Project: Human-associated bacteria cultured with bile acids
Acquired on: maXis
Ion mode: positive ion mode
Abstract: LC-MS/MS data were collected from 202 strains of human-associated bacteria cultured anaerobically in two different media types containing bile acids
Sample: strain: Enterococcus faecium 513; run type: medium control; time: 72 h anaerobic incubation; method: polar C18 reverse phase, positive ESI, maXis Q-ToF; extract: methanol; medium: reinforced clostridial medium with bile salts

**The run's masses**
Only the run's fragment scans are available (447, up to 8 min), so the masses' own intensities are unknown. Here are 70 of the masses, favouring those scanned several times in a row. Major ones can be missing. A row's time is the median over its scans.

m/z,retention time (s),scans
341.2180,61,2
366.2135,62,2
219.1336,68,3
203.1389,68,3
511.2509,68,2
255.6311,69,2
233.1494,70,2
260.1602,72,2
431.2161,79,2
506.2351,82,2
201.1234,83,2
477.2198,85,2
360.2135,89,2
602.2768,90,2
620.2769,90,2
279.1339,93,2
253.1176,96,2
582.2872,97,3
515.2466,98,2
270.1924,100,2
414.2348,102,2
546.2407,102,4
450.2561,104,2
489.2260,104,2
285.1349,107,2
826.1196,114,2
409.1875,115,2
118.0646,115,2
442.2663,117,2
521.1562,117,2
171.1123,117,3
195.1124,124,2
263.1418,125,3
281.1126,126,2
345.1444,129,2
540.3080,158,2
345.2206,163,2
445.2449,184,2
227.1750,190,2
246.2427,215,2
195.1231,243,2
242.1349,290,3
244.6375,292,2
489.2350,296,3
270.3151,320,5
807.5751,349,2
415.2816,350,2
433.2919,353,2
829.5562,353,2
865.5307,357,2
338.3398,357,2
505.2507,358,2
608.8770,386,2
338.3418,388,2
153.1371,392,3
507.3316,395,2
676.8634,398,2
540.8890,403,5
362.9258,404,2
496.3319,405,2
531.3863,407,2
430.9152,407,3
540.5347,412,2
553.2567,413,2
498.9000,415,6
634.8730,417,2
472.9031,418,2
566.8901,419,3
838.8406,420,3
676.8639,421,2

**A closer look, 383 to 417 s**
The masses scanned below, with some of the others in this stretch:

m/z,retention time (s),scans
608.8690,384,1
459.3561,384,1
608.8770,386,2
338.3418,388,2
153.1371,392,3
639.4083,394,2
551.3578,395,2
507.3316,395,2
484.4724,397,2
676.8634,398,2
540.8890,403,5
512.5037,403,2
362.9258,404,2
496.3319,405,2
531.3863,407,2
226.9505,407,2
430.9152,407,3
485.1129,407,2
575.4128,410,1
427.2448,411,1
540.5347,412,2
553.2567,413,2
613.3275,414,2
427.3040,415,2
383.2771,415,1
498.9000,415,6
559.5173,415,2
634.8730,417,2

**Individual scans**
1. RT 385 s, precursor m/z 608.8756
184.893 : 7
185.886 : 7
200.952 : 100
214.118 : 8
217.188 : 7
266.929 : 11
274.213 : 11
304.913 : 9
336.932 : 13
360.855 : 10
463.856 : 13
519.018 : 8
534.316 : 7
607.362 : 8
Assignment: Reads as inorganic or metal-containing ion. A better scan would help confirm this. Confidence 0.78.

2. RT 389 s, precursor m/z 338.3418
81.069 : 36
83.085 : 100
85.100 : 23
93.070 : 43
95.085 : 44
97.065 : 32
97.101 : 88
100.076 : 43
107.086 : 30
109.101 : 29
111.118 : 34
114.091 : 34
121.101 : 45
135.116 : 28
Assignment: Likely formula C22H43NO ([M+H]+, ion C22H44NO+). Confidence 0.95.
Peaks:
121.101: C9H13+
114.091: C6H12NO+
111.118: C8H15+
109.101: C8H13+
107.086: C8H11+
100.076: C5H10NO+
97.101: C7H13+
97.065: C6H9O+
95.085: C7H11+
93.070: C7H9+
83.085: C6H11+
81.069: C6H9+

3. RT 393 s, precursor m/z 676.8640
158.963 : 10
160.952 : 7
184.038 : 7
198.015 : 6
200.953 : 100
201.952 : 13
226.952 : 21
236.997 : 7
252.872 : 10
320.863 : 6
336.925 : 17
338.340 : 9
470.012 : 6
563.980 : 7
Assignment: Reads as inorganic or metal-containing ion. Confidence 0.65.

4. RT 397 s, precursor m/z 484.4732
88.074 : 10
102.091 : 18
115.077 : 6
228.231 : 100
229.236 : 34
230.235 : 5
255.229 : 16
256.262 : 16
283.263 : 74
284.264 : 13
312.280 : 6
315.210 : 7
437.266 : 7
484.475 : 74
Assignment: Composition C30H62NO3+; not identified further. A better scan would help confirm this. Confidence 0.94.
Peaks:
484.475: precursor
283.263: C18H35O2+
256.262: C16H34NO+
228.231: C14H30NO+
102.091: C5H12NO+

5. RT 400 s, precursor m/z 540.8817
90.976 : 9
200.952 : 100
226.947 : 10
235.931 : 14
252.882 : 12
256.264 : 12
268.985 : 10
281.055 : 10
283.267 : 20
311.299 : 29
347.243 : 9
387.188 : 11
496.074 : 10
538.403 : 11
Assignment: Unassigned.

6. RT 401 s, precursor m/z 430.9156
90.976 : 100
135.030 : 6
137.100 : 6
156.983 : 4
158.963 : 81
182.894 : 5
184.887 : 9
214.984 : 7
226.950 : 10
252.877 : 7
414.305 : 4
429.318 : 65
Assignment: Reads as salt cluster ion. Confidence 0.80.

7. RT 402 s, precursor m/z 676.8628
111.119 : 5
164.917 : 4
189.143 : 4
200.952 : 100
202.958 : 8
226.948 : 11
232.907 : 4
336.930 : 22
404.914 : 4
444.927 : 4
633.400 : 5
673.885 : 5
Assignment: Reads as inorganic or metal-containing ion. Confidence 0.65.

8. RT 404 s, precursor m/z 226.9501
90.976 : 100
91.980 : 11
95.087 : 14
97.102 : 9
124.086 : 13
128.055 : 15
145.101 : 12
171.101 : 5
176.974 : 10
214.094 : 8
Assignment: Reads as salt cluster ion. A better scan would help confirm this. Confidence 0.93.

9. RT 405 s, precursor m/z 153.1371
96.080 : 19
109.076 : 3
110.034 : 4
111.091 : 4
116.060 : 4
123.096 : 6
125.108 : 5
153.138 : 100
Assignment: Precursor loses C3H6 to 111.091. Low-mass fragments fit 111.091 C6H11N2+, 109.076 C6H9N2+, 96.080 C6H10N+.

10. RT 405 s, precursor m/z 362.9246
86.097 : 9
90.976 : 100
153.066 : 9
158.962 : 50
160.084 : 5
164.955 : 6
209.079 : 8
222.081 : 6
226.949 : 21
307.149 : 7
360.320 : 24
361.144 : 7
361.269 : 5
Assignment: Reads as salt cluster ion. Confidence 0.80.

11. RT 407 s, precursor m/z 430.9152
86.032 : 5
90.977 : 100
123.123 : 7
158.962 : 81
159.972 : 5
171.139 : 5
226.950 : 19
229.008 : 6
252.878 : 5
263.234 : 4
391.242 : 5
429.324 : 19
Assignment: Reads as salt cluster ion. Confidence 0.84.

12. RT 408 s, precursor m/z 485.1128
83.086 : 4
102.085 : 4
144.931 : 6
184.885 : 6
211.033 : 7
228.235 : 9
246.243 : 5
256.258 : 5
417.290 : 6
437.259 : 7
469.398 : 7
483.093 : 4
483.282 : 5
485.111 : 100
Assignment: Ion formula probably C23H21F3N2NaO3S+. This ion alone may not settle the call.

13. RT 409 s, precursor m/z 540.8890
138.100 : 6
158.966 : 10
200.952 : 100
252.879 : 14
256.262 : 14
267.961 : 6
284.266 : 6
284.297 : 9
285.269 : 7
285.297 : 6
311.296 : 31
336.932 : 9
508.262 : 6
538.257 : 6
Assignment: Reads as inorganic or metal-containing ion. A better scan would help confirm this. Confidence 0.73.

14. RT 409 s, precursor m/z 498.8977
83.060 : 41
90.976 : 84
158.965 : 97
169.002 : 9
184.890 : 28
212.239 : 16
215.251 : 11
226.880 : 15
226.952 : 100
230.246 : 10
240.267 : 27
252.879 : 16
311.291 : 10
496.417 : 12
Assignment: Reads as salt cluster ion. A better scan would help confirm this. Confidence 0.72.

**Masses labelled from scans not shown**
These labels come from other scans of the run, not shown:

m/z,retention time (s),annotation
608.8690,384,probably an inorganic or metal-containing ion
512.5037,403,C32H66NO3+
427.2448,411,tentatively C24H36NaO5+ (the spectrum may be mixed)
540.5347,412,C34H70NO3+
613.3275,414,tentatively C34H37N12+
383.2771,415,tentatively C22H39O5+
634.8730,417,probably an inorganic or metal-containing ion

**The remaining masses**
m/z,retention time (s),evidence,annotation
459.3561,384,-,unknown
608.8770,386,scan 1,probably an inorganic or metal-containing ion
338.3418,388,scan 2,probably C22H43NO [M+H]+
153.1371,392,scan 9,unknown
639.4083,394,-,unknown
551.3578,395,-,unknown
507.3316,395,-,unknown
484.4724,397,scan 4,probably C30H62NO3+
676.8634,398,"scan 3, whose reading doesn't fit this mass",unknown
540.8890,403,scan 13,probably an inorganic or metal-containing ion
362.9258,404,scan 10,probably a salt cluster ion
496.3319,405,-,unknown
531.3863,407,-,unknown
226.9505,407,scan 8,probably a salt cluster ion
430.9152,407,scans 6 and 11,probably a salt cluster ion
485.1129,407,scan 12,tentatively C23H21F3N2NaO3S+
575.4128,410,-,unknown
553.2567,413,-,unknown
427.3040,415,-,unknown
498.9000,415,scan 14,probably a salt cluster ion
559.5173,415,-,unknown